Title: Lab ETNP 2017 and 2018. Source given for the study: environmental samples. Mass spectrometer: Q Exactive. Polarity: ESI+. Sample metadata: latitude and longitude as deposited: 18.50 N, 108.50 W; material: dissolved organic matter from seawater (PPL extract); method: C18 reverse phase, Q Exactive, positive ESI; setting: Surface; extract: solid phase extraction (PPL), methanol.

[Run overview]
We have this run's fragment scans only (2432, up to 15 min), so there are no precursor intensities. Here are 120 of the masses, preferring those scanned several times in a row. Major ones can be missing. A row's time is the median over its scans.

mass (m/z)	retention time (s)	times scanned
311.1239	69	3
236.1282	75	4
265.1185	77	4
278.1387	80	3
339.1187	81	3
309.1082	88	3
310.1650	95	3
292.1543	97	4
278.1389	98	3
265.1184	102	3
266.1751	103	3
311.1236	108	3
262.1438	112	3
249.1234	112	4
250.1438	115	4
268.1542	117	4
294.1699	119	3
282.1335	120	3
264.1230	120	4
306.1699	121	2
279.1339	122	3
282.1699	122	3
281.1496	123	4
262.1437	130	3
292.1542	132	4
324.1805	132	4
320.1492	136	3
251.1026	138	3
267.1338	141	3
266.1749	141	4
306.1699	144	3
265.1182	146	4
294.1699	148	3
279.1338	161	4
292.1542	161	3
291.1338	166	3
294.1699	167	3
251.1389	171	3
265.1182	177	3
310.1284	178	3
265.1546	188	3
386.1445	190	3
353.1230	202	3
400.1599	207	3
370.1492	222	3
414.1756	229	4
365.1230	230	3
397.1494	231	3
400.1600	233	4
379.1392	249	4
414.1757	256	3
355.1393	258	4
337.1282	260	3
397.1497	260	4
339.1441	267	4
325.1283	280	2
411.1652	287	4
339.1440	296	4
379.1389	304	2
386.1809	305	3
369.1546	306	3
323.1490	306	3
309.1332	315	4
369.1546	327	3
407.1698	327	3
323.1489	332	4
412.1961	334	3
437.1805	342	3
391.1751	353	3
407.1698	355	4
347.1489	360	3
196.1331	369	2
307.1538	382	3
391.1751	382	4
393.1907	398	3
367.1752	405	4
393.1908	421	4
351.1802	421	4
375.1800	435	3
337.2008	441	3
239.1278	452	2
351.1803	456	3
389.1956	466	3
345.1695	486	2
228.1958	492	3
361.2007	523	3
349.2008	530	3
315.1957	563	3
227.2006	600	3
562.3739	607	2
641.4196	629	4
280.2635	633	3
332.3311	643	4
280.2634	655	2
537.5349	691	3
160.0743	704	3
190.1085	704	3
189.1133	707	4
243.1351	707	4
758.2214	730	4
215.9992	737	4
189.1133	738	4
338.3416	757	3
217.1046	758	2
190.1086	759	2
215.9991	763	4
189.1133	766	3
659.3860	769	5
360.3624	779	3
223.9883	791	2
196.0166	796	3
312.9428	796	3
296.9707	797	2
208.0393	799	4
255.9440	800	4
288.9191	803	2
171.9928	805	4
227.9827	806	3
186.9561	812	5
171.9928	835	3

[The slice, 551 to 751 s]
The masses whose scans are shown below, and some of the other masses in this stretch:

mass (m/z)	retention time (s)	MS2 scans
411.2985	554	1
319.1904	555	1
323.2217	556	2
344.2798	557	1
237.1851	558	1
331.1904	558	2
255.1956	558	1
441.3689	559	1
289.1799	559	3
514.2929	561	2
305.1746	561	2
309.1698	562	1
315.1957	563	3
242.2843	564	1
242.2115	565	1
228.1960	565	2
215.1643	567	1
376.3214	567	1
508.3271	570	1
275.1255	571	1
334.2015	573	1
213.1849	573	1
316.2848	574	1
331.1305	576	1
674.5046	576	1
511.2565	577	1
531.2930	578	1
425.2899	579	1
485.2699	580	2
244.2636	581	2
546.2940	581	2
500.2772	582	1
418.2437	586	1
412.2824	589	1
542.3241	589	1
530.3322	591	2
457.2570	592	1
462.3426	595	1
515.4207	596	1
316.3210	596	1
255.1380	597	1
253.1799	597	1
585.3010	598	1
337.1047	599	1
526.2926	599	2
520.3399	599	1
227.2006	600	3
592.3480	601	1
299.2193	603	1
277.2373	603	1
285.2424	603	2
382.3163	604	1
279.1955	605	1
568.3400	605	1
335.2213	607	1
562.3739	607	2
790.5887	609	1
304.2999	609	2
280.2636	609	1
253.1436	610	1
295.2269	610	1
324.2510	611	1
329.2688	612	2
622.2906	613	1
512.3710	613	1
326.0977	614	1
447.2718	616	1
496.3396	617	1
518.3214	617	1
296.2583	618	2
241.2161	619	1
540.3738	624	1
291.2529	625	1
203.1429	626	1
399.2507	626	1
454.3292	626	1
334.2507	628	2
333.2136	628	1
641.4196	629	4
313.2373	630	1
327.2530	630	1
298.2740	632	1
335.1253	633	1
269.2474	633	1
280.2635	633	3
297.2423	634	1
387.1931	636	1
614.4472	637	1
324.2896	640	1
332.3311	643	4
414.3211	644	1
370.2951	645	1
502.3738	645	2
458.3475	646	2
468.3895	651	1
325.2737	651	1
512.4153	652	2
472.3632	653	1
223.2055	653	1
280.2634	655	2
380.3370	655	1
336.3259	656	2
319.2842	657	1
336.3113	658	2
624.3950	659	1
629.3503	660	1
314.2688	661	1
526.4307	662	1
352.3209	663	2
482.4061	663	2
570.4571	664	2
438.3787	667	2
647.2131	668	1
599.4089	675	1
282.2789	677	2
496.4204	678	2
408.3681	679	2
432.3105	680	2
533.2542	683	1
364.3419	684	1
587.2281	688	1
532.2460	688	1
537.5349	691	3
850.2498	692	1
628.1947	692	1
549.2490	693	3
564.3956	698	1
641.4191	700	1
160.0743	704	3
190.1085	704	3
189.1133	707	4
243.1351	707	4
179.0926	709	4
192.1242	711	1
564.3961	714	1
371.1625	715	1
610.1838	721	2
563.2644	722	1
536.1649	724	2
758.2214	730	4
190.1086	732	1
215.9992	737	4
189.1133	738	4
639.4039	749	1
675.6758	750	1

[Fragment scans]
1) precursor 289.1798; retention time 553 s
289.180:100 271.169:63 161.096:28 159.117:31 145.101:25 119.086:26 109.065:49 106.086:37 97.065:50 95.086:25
Ion formula C18H25O3+; adduct and structure open.
Peaks: 95.086: C7H11+ | 97.065: C6H9O+ | 109.065: C7H9O+ | 119.086: C9H11+ | 159.117: C12H15+ | 161.096: C11H13O+ | 271.169: C18H23O2+ (H2O lost) | 289.180: C18H25O3+ (precursor)
Ranked candidates for C18H24O3 [M+H]+: CC12CCC3C(CCC4=CC(=O)CC43C)C1CCC(=O)O2: 0.08 | CC12CCC3C(CCC45CC(=O)CCC34O5)C1CCC2=O: 0.06 | CC12CCC3C4CCC(=O)C(O)=C4CCC3C1CCC2=O: 0.03 | Hynapene B, CC1=C(C=CC=CC(=O)O)C2C(C)CC(C)CC2CC1=O: 0.03 | other: 0.80

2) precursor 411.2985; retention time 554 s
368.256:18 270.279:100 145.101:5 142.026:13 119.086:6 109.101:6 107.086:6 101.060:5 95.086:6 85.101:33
Likely formula C19H43N2O5P ([M+H]+, ion C19H44N2O5P+).
Peaks: 85.101: C6H13+ | 95.086: C7H11+ | 101.060: C5H9O2+ | 107.086: C8H11+ | 109.101: C8H13+ | 119.086: C9H11+ | 142.026: C2H9NO4P+ | 270.279: C17H36NO+ | 368.256: C17H39NO5P+ (C2H5N lost)
Ranked candidates for C19H43N2O5P [M+H]+: CCCCCCCCCCCCCCOCC(N)COP(=O)(O)OCCN (in silico): 0.16 | other: 0.84

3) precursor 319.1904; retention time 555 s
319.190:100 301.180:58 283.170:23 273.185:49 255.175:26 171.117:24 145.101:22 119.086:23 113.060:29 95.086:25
Ion formula C19H27O4+; adduct and structure open.
Peaks: 95.086: C7H11+ | 113.060: C6H9O2+ | 119.086: C9H11+ | 171.117: C13H15+ | 255.175: C18H23O+ (CH2O2 + H2O lost) | 273.185: C18H25O2+ (CH2O2 lost) | 283.170: C19H23O2+ (2 H2O lost) | 301.180: C19H25O3+ (H2O lost) | 319.190: C19H27O4+ (precursor)

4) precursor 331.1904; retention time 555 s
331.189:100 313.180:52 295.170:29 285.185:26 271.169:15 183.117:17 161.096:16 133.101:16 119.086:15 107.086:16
Ion formula C20H27O4+; adduct and structure open.
Peaks: 107.086: C8H11+ | 119.086: C9H11+ | 161.096: C11H13O+ | 183.117: C14H15+ | 271.169: C18H23O2+ (C2H4O2 lost) | 285.185: C19H25O2+ (CH2O2 lost) | 295.170: C20H23O2+ (2 H2O lost) | 313.180: C20H25O3+ (H2O lost) | 331.189: C20H27O4+ (precursor)

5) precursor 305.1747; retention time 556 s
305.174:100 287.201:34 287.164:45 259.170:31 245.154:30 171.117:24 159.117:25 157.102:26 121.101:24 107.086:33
Ion formula C18H25O4+; adduct and structure open.
Peaks: 107.086: C8H11+ | 157.102: C12H13+ | 159.117: C12H15+ | 171.117: C13H15+ | 245.154: C16H21O2+ (C2H4O2 lost) | 259.170: C17H23O2+ (CH2O2 lost) | 287.164: C18H23O3+ (H2O lost) | 305.174: C18H25O4+ (precursor)

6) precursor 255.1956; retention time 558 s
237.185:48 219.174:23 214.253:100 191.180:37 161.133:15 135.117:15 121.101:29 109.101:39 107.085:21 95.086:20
Ion formula C15H27O3+; adduct and structure open.
Peaks: 95.086: C7H11+ | 107.085: C8H11+ | 109.101: C8H13+ | 135.117: C10H15+ | 161.133: C12H17+ | 191.180: C14H23+ (CH2O2 + H2O lost) | 219.174: C15H23O+ (2 H2O lost) | 237.185: C15H25O2+ (H2O lost)

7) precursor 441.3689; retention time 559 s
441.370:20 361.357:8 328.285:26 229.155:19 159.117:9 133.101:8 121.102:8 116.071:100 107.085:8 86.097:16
Tentative composition C25H49N2O4+.
Peaks: 86.097: C5H12N+ | 107.085: C8H11+ | 116.071: C5H10NO2+ | 159.117: C12H15+ | 229.155: C11H21N2O3+ | 328.285: C19H38NO3+ | 361.357: C24H45N2+ (CH4O4 lost) | 441.370: C25H49N2O4+ (precursor)

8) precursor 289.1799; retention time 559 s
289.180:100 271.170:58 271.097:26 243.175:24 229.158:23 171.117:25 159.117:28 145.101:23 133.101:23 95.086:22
Ion formula C18H25O3+; adduct and structure open.
Peaks: 95.086: C7H11+ | 159.117: C12H15+ | 171.117: C13H15+ | 229.158: C16H21O+ (C2H4O2 lost) | 243.175: C17H23O+ (CH2O2 lost) | 271.170: C18H23O2+ (H2O lost) | 289.180: C18H25O3+ (precursor)

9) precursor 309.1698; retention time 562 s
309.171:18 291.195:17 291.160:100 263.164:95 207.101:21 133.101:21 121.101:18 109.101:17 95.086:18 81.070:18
Ion formula C17H25O5+; adduct and structure open. A better scan would help confirm this.
Peaks: 81.070: C6H9+ | 95.086: C7H11+ | 109.101: C8H13+ | 207.101: C12H15O3+ | 263.164: C16H23O3+ (CH2O2 lost) | 291.160: C17H23O4+ (H2O lost) | 309.171: C17H25O5+ (precursor)

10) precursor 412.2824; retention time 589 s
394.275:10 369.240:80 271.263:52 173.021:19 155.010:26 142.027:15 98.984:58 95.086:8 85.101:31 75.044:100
A weak lead: LPE O-14:0, C19H42NO6P, [M+H]+.
Peaks: 75.044: C3H7O2+ | 85.101: C6H13+ | 95.086: C7H11+ | 98.984: H4O4P+ | 142.027: C2H9NO4P+ | 155.010: C3H8O5P+ | 173.021: C3H10O6P+ | 271.263: C17H35O2+ | 369.240: C17H38O6P+ (C2H5N lost)

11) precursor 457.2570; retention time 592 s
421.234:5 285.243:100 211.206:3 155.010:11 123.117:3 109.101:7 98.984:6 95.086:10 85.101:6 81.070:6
Probably LPG 14:0, C20H41O9P, as [M+H]+.
Peaks: 81.070: C6H9+ | 85.101: C6H13+ | 95.086: C7H11+ | 98.984: H4O4P+ | 109.101: C8H13+ | 155.010: C3H8O5P+ | 285.243: C17H33O3+ | 421.234: C20H38O7P+ (2 H2O lost)

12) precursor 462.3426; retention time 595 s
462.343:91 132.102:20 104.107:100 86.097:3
Tentatively LDGCC 14:0, CCCCCCCCCCCCCC(=O)OCC(O)COC(OCC[N+](C)(C)C)C(=O)[O-] or a related isomer (C24H47NO7, [M+H]+).
Peaks: 104.107: C5H14NO+ | 132.102: C6H14NO2+ | 462.343: C24H48NO7+ (precursor)

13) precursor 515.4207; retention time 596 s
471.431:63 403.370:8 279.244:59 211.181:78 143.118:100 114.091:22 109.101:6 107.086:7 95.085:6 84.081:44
Likely formula C32H54N2O3 ([M+H]+, ion C32H55N2O3+).
Peaks: 84.081: C5H10N+ | 95.085: C7H11+ | 107.086: C8H11+ | 109.101: C8H13+ | 114.091: C6H12NO+ | 143.118: C7H15N2O+ | 211.181: C12H23N2O+ | 279.244: C17H31N2O+ | 471.431: C31H55N2O+ (CO2 lost)

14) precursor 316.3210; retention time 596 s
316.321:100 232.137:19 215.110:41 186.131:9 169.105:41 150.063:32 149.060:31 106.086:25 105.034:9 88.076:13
Tentative composition C19H42NO2+. A better scan would help confirm this.

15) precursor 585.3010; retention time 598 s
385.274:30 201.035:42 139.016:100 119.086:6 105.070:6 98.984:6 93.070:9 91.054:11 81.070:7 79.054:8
Small ions: 119.086 C9H11+, 105.070 C8H9+, 93.070 C7H9+, 91.054 C7H7+, 81.070 C6H9+, 79.054 C6H7+.

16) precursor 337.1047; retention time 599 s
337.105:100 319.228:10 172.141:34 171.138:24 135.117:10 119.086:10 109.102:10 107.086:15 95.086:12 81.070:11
Tentative composition C18H18NaO5+. A better scan would help confirm this.
Peaks: 81.070: C6H9+ | 95.086: C7H11+ | 107.086: C8H11+ | 109.102: C8H13+ | 119.086: C9H11+ | 135.117: C10H15+ | 337.105: C18H18NaO5+ (precursor)

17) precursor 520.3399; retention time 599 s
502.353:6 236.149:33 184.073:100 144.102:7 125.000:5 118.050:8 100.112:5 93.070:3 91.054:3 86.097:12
Likely formula C26H50NO7P ([M+H]+, ion C26H51NO7P+).
Peaks: 86.097: C5H12N+ | 100.112: C6H14N+ | 118.050: C4H8NO3+ | 125.000: C2H6O4P+ | 144.102: C7H14NO2+ | 184.073: C5H15NO4P+

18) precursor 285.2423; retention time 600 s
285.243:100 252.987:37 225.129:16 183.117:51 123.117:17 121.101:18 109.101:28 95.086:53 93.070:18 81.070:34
Tentative composition C17H33O3+. A better scan would help confirm this.
Peaks: 81.070: C6H9+ | 93.070: C7H9+ | 95.086: C7H11+ | 109.101: C8H13+ | 123.117: C9H15+ | 285.243: C17H33O3+ (precursor)

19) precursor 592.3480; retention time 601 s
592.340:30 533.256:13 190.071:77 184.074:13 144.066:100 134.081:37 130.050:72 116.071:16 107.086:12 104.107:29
Formula candidates: C32H50NO9+, score 0.70. Assuming C32H50NO9+: assigned ions: 190.071 C7H12NO5+, 107.086 C8H11+.

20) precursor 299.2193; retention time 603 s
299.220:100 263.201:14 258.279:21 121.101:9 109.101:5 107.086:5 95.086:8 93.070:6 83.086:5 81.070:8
Likely formula C15H32O4 ([M+Na]+, ion C15H32NaO4+). Another ion of the same compound would help confirm this.
Peaks: 81.070: C6H9+ | 83.086: C6H11+ | 93.070: C7H9+ | 95.086: C7H11+ | 107.086: C8H11+ | 109.101: C8H13+ | 299.220: C15H32NaO4+ (precursor)

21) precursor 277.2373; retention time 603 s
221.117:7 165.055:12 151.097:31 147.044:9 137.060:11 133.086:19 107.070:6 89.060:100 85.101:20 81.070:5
Appears at about the same time as scan 20, and the two masses fit one molecule, C15H32O4, as [M+Na]+ there and [M+H]+ here. [M+H]+ of C15H32O4; best candidate, uncertain: 2-[2-(2-nonoxyethoxy)ethoxy]ethanol, CCCCCCCCCOCCOCCOCCO.
Peaks: 81.070: C6H9+ | 85.101: C6H13+ | 107.070: C4H11O3+ | 151.097: C6H15O4+
Ranked candidates for C15H32O4 [M+H]+: 2-[2-(2-nonoxyethoxy)ethoxy]ethanol, CCCCCCCCCOCCOCCOCCO: 0.58 | other: 0.42

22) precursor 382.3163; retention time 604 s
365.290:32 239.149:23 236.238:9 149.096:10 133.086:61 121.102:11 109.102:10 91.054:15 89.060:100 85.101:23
Likely formula C19H40O6 ([M+NH4]+, ion C19H44NO6+). Likely class: Organooxygen compounds. A better scan would help confirm this.
Peaks: 85.101: C6H13+ | 89.060: C4H9O2+ | 91.054: C7H7+ | 109.102: C8H13+ | 149.096: C10H13O+ | 236.238: C16H30N+ | 239.149: C10H23O6+ | 365.290: C19H41O6+ (NH3 lost)

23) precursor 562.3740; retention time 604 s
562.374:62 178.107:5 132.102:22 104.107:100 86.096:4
Tentatively LDGCC 22:6, CCC=CCC=CCC=CCC=CCC=CCC=CCCC(=O)OCC(O)COC(OCC[N+](C)(C)C)C(=O)[O-] or a related isomer (C32H51NO7, [M+H]+).
Peaks: 86.096: C5H12N+ | 104.107: C5H14NO+ | 132.102: C6H14NO2+ | 178.107: C7H16NO4+ | 562.374: C32H52NO7+ (precursor)

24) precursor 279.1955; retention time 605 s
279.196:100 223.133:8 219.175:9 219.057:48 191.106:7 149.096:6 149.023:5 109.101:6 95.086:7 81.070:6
Likely formula C17H26O3 ([M+H]+, ion C17H27O3+).
Peaks: 81.070: C6H9+ | 95.086: C7H11+ | 109.101: C8H13+ | 149.096: C10H13O+ | 191.106: C12H15O2+ (C5H12O lost) | 219.175: C15H23O+ (C2H4O2 lost) | 223.133: C13H19O3+ (C4H8 lost) | 279.196: C17H27O3+ (precursor)

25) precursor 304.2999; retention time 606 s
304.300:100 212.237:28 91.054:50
Benzododecinium, CCCCCCCCCCCC[N+](C)(C)Cc1ccccc1 or a close isomer (C21H38N, [M]+).
Peaks: 91.054: C7H7+ | 212.237: C14H30N+ (C7H8 lost) | 304.300: C21H38N+ (precursor)

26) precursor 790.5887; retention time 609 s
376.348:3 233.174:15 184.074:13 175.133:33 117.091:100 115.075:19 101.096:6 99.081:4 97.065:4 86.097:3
[M+NH4]+ of C39H80O14, probably CC(O)COC(C)COC(C)COC(C)COC(C)COC(C)COC(C)COC(C)COC(C)COC(C)COC(C)COC(C)COC(C)CO.
Peaks: 97.065: C6H9O+ | 101.096: C6H13O+ | 115.075: C6H11O2+ | 117.091: C6H13O2+ | 175.133: C9H19O3+ | 233.174: C12H25O4+
Ranked candidates for C39H80O14 [M+NH4]+: CC(O)COC(C)COC(C)COC(C)COC(C)COC(C)COC(C)COC(C)COC(C)COC(C)COC(C)COC(C)COC(C)CO: 0.75 | other: 0.25

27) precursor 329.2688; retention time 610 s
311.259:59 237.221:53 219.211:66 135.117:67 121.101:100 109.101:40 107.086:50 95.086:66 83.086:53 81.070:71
Likely formula C19H36O4 ([M+H]+, ion C19H37O4+).
Peaks: 81.070: C6H9+ | 83.086: C6H11+ | 95.086: C7H11+ | 107.086: C8H11+ | 109.101: C8H13+ | 135.117: C10H15+ | 219.211: C16H27+ | 237.221: C16H29O+ (C3H8O3 lost) | 311.259: C19H35O3+ (H2O lost)

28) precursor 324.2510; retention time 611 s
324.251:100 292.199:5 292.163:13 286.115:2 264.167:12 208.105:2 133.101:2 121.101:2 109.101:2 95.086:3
Tentative composition C17H35NNaO3+. Another ion of the same compound would help confirm this.

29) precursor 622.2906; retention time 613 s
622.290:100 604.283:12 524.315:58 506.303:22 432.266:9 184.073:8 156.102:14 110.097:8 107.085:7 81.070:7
Precursor loses H3PO4 to 524.315. Small ions: 156.102 C8H14NO2+, 110.097 C7H12N+, 107.085 C8H11+, 81.070 C6H9+.

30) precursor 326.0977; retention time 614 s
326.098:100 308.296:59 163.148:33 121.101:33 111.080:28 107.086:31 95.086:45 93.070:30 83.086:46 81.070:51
Small ions: 111.080 C7H11O+, 107.086 C8H11+, 95.086 C7H11+, 93.070 C7H9+, 83.086 C6H11+, 81.070 C6H9+.

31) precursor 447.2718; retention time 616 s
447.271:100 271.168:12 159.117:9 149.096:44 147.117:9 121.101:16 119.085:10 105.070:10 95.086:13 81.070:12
Tentative composition C24H40NaO6+. A better scan would help confirm this.
Peaks: 81.070: C6H9+ | 95.086: C7H11+ | 105.070: C8H9+ | 119.085: C9H11+ | 147.117: C11H15+ | 149.096: C10H13O+ | 159.117: C12H15+ | 447.271: C24H40NaO6+ (precursor)

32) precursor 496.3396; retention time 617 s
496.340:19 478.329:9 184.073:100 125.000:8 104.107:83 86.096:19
Lipid: LPC 16:0 (C24H50NO7P, [M+H]+). Branching and the place of the chain on the backbone are not determined.
Peaks: 86.096: C5H12N+ | 104.107: C5H14NO+ | 125.000: C2H6O4P+ | 184.073: C5H15NO4P+ | 478.329: C24H49NO6P+ (H2O lost) | 496.340: C24H51NO7P+ (precursor)

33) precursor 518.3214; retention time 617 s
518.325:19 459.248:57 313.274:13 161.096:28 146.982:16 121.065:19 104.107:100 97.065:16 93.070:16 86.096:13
Appears at about the same time as scan 32, and together they fit one molecule, C24H50NO7P, as [M+H]+ there and [M+Na]+ here. Probably LPC 16:0, C24H50NO7P, as [M+Na]+.
Peaks: 86.096: C5H12N+ | 93.070: C7H9+ | 97.065: C6H9O+ | 104.107: C5H14NO+ | 121.065: C8H9O+ | 146.982: C2H5NaO4P+ | 161.096: C11H13O+ | 313.274: C19H37O3+ | 459.248: C21H41NaO7P+ (C3H9N lost) | 518.325: C24H50NNaO7P+ (precursor)

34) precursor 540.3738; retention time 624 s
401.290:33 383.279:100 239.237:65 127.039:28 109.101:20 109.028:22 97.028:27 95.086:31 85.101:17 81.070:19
Likely formula C26H50O10 ([M+NH4]+, ion C26H54NO10+).
Peaks: 81.070: C6H9+ | 85.101: C6H13+ | 95.086: C7H11+ | 97.028: C5H5O2+ | 109.028: C6H5O2+ | 109.101: C8H13+ | 127.039: C6H7O3+ | 239.237: C16H31O+

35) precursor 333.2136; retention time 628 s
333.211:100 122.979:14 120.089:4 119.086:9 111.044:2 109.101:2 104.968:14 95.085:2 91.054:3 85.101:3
Small ions: 119.086 C9H11+, 111.044 C6H7O2+, 109.101 C8H13+, 95.085 C7H11+, 91.054 C7H7+, 85.101 C6H13+. Possible markers: 91.054 (benzyl or tropylium).

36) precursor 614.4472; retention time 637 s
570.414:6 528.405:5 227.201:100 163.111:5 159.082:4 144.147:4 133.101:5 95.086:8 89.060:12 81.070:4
Likely CCCCCCCCCCCC(=O)OCCOCCOCCOCCOCCOCCOCCOCCOCCO or a close isomer (C30H60O11, [M+NH4]+).
Peaks: 89.060: C4H9O2+ | 95.086: C7H11+ | 163.111: C11H15O+ | 227.201: C14H27O2+

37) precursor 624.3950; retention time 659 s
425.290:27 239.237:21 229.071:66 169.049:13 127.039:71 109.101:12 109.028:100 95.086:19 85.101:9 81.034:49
Tentatively CCCCCCCCCCCCCCCC(=O)OC1C(O)C(COC(C)=O)OC(OCC(O)C(O)CO)C1OC(C)=O or a related isomer (C30H54O12, [M+NH4]+). Likely class: Saccharolipids.
Peaks: 81.034: C5H5O+ | 85.101: C6H13+ | 95.086: C7H11+ | 109.028: C6H5O2+ | 109.101: C8H13+ | 127.039: C6H7O3+ | 169.049: C8H9O4+ | 229.071: C10H13O6+ | 239.237: C16H31O+
Ranked candidates for C30H54O12 [M+NH4]+: CCCCCCCCCCCCCCCC(=O)OC1C(O)C(COC(C)=O)OC(OCC(O)C(O)CO)C1OC(C)=O: 0.09 | CCCCCCCCCCCCCCCC(=O)OC1C(OC(C)=O)C(CO)OC(OCC(O)C(O)CO)C1OC(C)=O (in silico): 0.03 | other: 0.88

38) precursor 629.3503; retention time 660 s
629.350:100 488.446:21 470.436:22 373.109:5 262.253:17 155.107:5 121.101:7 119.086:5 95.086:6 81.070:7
Appears at about the same time as scan 37, and the two masses fit one molecule, C30H54O12, as [M+NH4]+ there and [M+Na]+ here. So this ion is probably C30H54NaO12+.

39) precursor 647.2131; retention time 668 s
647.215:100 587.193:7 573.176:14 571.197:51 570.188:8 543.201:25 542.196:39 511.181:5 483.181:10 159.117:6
Likely formula C36H30N4O8 ([M+H]+, ion C36H31N4O8+). Likely class: Tetrapyrroles and derivatives.
Peaks: 159.117: C12H15+ | 542.196: C35H28NO5+ | 570.188: C31H28N3O8+ (C5H3N lost) | 571.197: C34H27N4O5+ (C2H4O3 lost) | 573.176: C33H25N4O6+ (C3H6O2 lost) | 587.193: C34H27N4O6+ (C2H4O2 lost) | 647.215: C36H31N4O8+ (precursor)

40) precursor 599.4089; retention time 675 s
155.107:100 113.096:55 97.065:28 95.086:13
Tentative composition C40H55O4+.
Peaks: 95.086: C7H11+ | 97.065: C6H9O+ | 113.096: C7H13O+ | 155.107: C9H15O2+

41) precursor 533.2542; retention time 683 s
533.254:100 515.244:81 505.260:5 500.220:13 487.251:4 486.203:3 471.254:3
Likely formula C33H32N4O3 ([M+H]+, ion C33H33N4O3+).
Peaks: 500.220: C32H28N4O2+• | 505.260: C32H33N4O2+ (CO lost) | 515.244: C33H31N4O2+ (H2O lost) | 533.254: C33H33N4O3+ (precursor)

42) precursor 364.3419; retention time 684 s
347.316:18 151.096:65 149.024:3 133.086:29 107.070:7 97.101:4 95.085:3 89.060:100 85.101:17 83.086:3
Tentatively 2-[2-(2-tetradecoxyethoxy)ethoxy]ethanol, CCCCCCCCCCCCCCOCCOCCOCCO or a related isomer (C20H42O4, [M+NH4]+). Likely class: Organooxygen compounds.
Peaks: 85.101: C6H13+ | 97.101: C7H13+ | 107.070: C4H11O3+ | 151.096: C6H15O4+ | 347.316: C20H43O4+ (NH3 lost)

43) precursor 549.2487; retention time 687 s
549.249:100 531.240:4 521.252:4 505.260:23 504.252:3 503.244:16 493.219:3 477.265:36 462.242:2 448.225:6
Tentatively C=Cc1c(C)c2cc3nc4c5c6nc(cc7[nH]c(cc1[nH]2)c(C)c7CC)C(C)=C6C(=O)OC5(O)C(=O)CCC4C3C or a related isomer (C33H32N4O4, [M+H]+).
Peaks: 448.225: C29H28N4O+• | 462.242: C32H32NO2+ (CHN3O2 lost) | 477.265: C31H33N4O+ (C2O3 lost) | 503.244: C32H31N4O2+ (CH2O2 lost) | 505.260: C32H33N4O2+ (CO2 lost) | 531.240: C33H31N4O3+ (H2O lost) | 549.249: C33H33N4O4+ (precursor)
Ranked candidates for C33H32N4O4 [M+H]+: C=Cc1c(C)c2cc3nc4c5c6nc(cc7[nH]c(cc1[nH]2)c(C)c7CC)C(C)=C6C(=O)OC5(O)C(=O)CCC4C3C: 0.35 | C=CC1=C(C)c2cc3[nH]c(c4c5[nH]c(cc6nc(cc1n2)C(C)=C6CC)c(C)c5C(=O)OC4=O)C(CCC=O)C3C (in silico): 0.04 | other: 0.61

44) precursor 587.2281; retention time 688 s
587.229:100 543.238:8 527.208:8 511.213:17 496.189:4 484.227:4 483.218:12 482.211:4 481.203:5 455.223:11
Likely formula C35H30N4O5 ([M+H]+, ion C35H31N4O5+). Likely class: Tetrapyrroles and derivatives.
Peaks: 482.211: C34H28NO2+ | 483.218: C32H27N4O+ | 484.227: C34H30NO2+ | 496.189: C32H24N4O2+• | 511.213: C33H27N4O2+ (C2H4O3 lost) | 527.208: C33H27N4O3+ (C2H4O2 lost) | 543.238: C34H31N4O3+ (CO2 lost) | 587.229: C35H31N4O5+ (precursor)
Ranked candidates for C35H30N4O5 [M+H]+: C=CC1=C(C)c2cc3[nH]c(c(C=CC(=O)O)c3C)c3c4nc(cc5[nH]c(cc1n2)c(C)c5C=C)C(C)=C4C(=O)C3C(=O)OC: 0.44 | other: 0.56

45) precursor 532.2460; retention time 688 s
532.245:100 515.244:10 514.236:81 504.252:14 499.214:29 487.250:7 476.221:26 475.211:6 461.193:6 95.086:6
Precursor loses H2O to 514.236, CO to 504.252. Small ions: 95.086 C7H11+.

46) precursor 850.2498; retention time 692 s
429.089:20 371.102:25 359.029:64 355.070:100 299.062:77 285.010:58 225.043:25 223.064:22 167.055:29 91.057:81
Likely siloxane background ion.

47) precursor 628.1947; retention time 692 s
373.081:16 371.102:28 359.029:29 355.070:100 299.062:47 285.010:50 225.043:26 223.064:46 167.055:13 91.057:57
Likely siloxane background ion.

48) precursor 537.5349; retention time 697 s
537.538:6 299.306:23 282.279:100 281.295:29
Likely N-[2-(hexadecanoylamino)ethyl]hexadecanamide, CCCCCCCCCCCCCCCC(=O)NCCNC(=O)CCCCCCCCCCCCCCC or a close isomer (C34H68N2O2, [M+H]+). Likely class: Fatty Acyls.
Peaks: 281.295: C18H37N2+ | 282.279: C18H36NO+ | 299.306: C18H39N2O+ | 537.538: C34H69N2O2+ (precursor)

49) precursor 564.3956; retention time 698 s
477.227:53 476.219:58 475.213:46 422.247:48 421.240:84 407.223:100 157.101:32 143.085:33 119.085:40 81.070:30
Small ions: 157.101 C12H13+, 143.085 C11H11+, 119.085 C9H11+, 81.070 C6H9+.

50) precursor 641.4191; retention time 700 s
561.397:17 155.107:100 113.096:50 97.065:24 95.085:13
[M+H]+ of C42H56O5; best candidate, uncertain: Crassostreaxanthin A acetate, CC(=O)CC1CC(C)C(C)(CC(=O)C(C)=CC=CC(C)=CC=CC=C(C)C=CC=C(C)C#CC2=C(C)CC(OC(C)=O)CC2(C)C)O1.
Peaks: 95.085: C7H11+ | 97.065: C6H9O+ | 113.096: C7H13O+ | 155.107: C9H15O2+
Ranked candidates for C42H56O5 [M+H]+: Crassostreaxanthin A acetate, CC(=O)CC1CC(C)C(C)(CC(=O)C(C)=CC=CC(C)=CC=CC=C(C)C=CC=C(C)C#CC2=C(C)CC(OC(C)=O)CC2(C)C)O1: 0.65 | other: 0.35

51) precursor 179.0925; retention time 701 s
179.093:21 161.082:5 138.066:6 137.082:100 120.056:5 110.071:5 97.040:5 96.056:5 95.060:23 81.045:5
Likely formula C8H10N4O ([M+H]+, ion C8H11N4O+).
Peaks: 81.045: C4H5N2+ (C4H6N2O lost) | 95.060: C5H7N2+ (C3H4N2O lost) | 96.056: C4H6N3+ (C4H5NO lost) | 97.040: C4H5N2O+ (C4H6N2 lost) | 110.071: C5H8N3+ (C3H3NO lost) | 120.056: C6H6N3+ (C2H5NO lost) | 137.082: C6H9N4+ (C2H2O lost) | 138.066: C6H8N3O+ (C2H3N lost) | 161.082: C8H9N4+ (H2O lost) | 179.093: C8H11N4O+ (precursor)
Ranked candidates for C8H10N4O [M+H]+: N-[(Z)-1-pyrazin-2-ylethylideneamino]acetamide, CC(=O)NN=C(C)c1cnccn1: 0.11 | other: 0.89

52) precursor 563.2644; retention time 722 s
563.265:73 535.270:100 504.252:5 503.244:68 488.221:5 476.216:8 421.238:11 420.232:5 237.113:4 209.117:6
Tentative composition C34H35N4O4+.
Peaks: 209.117: C12H17O3+ | 420.232: C30H30NO+ | 503.244: C32H31N4O2+ (C2H4O2 lost) | 535.270: C33H35N4O3+ (CO lost) | 563.265: C34H35N4O4+ (precursor)
Ranked candidates for C34H34N4O4 [M+H]+: C=CC1=C(C)c2cc3[nH]c(cc4nc(cc5[nH]c(cc1n2)c(C)c5CCC(=O)O)C(CCOC=O)=C4C)c(C)c3C=C: 0.20 | other: 0.80

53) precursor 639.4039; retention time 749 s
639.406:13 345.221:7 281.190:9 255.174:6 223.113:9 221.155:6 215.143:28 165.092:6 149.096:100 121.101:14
Tentative composition C42H55O5+.
Peaks: 149.096: C10H13O+ | 165.092: C10H13O2+ | 215.143: C15H19O+ | 255.174: C18H23O+ | 281.190: C20H25O+ | 345.221: C25H29O+ | 639.406: C42H55O5+ (precursor)

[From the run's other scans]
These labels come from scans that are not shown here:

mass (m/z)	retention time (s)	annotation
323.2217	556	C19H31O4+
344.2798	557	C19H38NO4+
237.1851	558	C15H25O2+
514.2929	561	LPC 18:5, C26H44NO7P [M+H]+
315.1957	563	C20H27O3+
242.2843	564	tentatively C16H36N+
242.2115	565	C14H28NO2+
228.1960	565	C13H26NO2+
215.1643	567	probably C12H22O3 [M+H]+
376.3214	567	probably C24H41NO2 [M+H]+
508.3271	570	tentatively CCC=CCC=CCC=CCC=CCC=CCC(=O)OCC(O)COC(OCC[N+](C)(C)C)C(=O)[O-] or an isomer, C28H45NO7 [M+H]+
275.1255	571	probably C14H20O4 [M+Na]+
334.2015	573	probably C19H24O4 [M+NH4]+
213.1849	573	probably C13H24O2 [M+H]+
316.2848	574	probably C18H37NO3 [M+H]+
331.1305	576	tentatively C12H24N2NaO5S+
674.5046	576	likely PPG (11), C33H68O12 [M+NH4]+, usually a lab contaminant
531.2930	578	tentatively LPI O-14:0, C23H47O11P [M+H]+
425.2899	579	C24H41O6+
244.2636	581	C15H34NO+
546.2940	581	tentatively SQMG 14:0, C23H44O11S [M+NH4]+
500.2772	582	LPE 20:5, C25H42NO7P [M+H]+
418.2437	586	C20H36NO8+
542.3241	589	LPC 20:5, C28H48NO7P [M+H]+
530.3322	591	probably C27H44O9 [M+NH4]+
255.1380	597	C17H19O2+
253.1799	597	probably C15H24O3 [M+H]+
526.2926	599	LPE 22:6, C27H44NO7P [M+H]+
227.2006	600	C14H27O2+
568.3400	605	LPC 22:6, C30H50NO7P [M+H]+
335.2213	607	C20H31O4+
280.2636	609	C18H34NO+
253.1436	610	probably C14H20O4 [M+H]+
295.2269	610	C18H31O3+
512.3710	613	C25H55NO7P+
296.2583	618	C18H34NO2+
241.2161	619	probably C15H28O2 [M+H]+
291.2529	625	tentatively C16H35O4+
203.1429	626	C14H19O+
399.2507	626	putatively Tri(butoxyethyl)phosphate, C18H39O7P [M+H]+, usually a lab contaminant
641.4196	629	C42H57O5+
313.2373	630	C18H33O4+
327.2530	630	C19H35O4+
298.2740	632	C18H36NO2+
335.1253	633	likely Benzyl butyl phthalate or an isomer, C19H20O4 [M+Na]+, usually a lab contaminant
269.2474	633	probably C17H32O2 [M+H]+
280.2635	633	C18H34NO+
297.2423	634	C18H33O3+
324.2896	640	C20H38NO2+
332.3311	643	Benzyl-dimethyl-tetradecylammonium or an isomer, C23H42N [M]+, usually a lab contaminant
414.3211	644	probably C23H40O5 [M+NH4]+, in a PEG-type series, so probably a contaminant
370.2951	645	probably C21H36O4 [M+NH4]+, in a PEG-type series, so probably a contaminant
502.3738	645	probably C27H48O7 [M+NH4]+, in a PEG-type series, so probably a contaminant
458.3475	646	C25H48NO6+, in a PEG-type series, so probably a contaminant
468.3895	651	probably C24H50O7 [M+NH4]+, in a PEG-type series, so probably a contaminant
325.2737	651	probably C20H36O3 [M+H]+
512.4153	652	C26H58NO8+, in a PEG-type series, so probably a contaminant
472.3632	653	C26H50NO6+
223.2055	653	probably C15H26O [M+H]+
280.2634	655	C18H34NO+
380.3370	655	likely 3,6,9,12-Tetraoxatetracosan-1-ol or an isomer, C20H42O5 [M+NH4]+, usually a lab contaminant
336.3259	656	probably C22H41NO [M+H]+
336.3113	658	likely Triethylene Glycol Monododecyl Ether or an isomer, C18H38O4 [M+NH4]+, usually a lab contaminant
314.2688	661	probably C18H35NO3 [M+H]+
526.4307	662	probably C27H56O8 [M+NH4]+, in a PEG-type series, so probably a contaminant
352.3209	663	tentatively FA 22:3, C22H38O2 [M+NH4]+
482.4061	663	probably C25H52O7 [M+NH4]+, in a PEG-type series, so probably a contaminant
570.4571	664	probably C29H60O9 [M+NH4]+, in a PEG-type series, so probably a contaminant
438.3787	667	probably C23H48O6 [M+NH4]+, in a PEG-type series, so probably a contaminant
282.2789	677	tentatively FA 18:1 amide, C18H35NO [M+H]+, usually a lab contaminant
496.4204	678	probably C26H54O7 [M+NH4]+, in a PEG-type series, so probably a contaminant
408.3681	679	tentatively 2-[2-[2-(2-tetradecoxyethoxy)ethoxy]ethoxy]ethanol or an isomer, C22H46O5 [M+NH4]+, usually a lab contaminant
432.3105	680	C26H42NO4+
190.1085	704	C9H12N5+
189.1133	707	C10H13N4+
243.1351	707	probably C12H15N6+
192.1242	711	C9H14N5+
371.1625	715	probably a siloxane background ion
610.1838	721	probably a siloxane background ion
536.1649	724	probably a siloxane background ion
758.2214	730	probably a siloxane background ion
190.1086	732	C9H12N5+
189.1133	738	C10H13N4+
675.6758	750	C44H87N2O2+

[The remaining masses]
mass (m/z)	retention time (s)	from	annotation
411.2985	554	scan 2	probably C19H43N2O5P [M+H]+
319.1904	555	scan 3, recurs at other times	C19H27O4+ (perhaps background, or a peak's tail)
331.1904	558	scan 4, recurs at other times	C20H27O4+ (perhaps background, or a peak's tail)
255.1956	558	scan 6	C15H27O3+
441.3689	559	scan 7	tentatively C25H49N2O4+
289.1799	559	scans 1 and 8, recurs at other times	C18H25O3+ (perhaps background, or a peak's tail)
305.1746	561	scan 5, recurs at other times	C18H25O4+ (perhaps background, or a peak's tail)
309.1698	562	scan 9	probably C17H25O5+
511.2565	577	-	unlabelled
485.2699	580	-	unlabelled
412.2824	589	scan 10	tentatively LPE O-14:0, C19H42NO6P [M+H]+
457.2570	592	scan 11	likely LPG 14:0, C20H41O9P [M+H]+
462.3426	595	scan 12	tentatively LDGCC 14:0 or an isomer, C24H47NO7 [M+H]+
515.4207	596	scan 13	probably C32H54N2O3 [M+H]+
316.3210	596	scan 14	tentatively C19H42NO2+
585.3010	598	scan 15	unlabelled
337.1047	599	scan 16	tentatively C18H18NaO5+
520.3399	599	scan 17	probably C26H50NO7P [M+H]+
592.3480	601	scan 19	unlabelled
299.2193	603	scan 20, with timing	probably [M+Na]+ of the molecule that gives 277.2373 (tentatively 2-[2-(2-nonoxyethoxy)ethoxy]ethanol), usually a lab contaminant
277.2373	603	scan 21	tentatively 2-[2-(2-nonoxyethoxy)ethoxy]ethanol, C15H32O4 [M+H]+, usually a lab contaminant
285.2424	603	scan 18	tentatively C17H33O3+
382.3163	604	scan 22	probably C19H40O6 [M+NH4]+
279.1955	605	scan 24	probably C17H26O3 [M+H]+
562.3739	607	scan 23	tentatively LDGCC 22:6 or an isomer, C32H51NO7 [M+H]+
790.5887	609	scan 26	likely CC(O)COC(C)COC(C)COC(C)COC(C)COC(C)COC(C)COC(C)COC(C)COC(C)COC(C)COC(C)COC(C)CO, C39H80O14 [M+NH4]+, usually a lab contaminant
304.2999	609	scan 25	Benzododecinium or an isomer, C21H38N [M]+, usually a lab contaminant
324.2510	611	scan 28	tentatively C17H35NNaO3+
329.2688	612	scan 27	probably C19H36O4 [M+H]+
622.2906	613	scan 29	unlabelled
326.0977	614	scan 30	unlabelled
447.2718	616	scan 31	tentatively C24H40NaO6+
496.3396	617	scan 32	LPC 16:0, C24H50NO7P [M+H]+
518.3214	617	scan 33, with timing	probably [M+Na]+ of the molecule that gives 496.3396 (LPC 16:0)
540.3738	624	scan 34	probably C26H50O10 [M+NH4]+
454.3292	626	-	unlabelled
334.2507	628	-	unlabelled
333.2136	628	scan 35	unlabelled
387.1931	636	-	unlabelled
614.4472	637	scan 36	likely CCCCCCCCCCCC(=O)OCCOCCOCCOCCOCCOCCOCCOCCOCCO or an isomer, C30H60O11 [M+NH4]+, usually a lab contaminant
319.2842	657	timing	probably [M+H]+ of the molecule that gives 336.3113 (likely Triethylene Glycol Monododecyl Ether or an isomer), usually a lab contaminant
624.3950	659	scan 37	tentatively CCCCCCCCCCCCCCCC(=O)OC1C(O)C(COC(C)=O)OC(OCC(O)C(O)CO)C1OC(C)=O or an isomer, C30H54O12 [M+NH4]+
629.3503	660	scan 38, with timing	probably [M+Na]+ of the molecule that gives 624.3950 (C30H54O12)
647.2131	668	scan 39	probably C36H30N4O8 [M+H]+
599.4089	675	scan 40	tentatively C40H55O4+
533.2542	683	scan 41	probably C33H32N4O3 [M+H]+
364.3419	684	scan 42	tentatively 2-[2-(2-tetradecoxyethoxy)ethoxy]ethanol or an isomer, C20H42O4 [M+NH4]+, usually a lab contaminant
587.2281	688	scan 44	probably C35H30N4O5 [M+H]+
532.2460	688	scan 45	unlabelled
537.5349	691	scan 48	likely N-[2-(hexadecanoylamino)ethyl]hexadecanamide or an isomer, C34H68N2O2 [M+H]+, usually a lab contaminant
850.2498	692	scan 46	probably a siloxane background ion
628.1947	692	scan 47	probably a siloxane background ion
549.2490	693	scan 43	tentatively C=Cc1c(C)c2cc3nc4c5c6nc(cc7[nH]c(cc1[nH]2)c(C)c7CC)C(C)=C6C(=O)OC5(O)C(=O)CCC4C3C or an isomer, C33H32N4O4 [M+H]+
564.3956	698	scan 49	unlabelled
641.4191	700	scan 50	tentatively Crassostreaxanthin A acetate, C42H56O5 [M+H]+
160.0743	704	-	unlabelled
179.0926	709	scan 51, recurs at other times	probably C8H10N4O [M+H]+ (perhaps background, or a peak's tail)
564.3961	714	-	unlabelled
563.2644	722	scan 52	tentatively C34H35N4O4+
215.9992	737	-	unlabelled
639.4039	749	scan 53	tentatively C42H55O5+

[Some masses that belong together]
- At 603 s, 2 masses probably come from one molecule, tentatively 2-[2-(2-nonoxyethoxy)ethoxy]ethanol (C15H32O4), usually a lab contaminant: 277.2373 [M+H]+ and 299.2193 [M+Na]+.
- At 617 s, 2 masses probably come from one molecule, LPC 16:0 (C24H50NO7P): 496.3396 [M+H]+ and 518.3214 [M+Na]+.
- At 658 s, 2 masses probably come from one molecule, likely Triethylene Glycol Monododecyl Ether or an isomer (C18H38O4), usually a lab contaminant: 336.3113 [M+NH4]+ and 319.2842 [M+H]+.
- At 659 s, 2 masses probably come from one molecule, tentatively CCCCCCCCCCCCCCCC(=O)OC1C(O)C(COC(C)=O)OC(OCC(O)C(O)CO)C1OC(C)=O or an isomer (C30H54O12): 624.3950 [M+NH4]+ and 629.3503 [M+Na]+.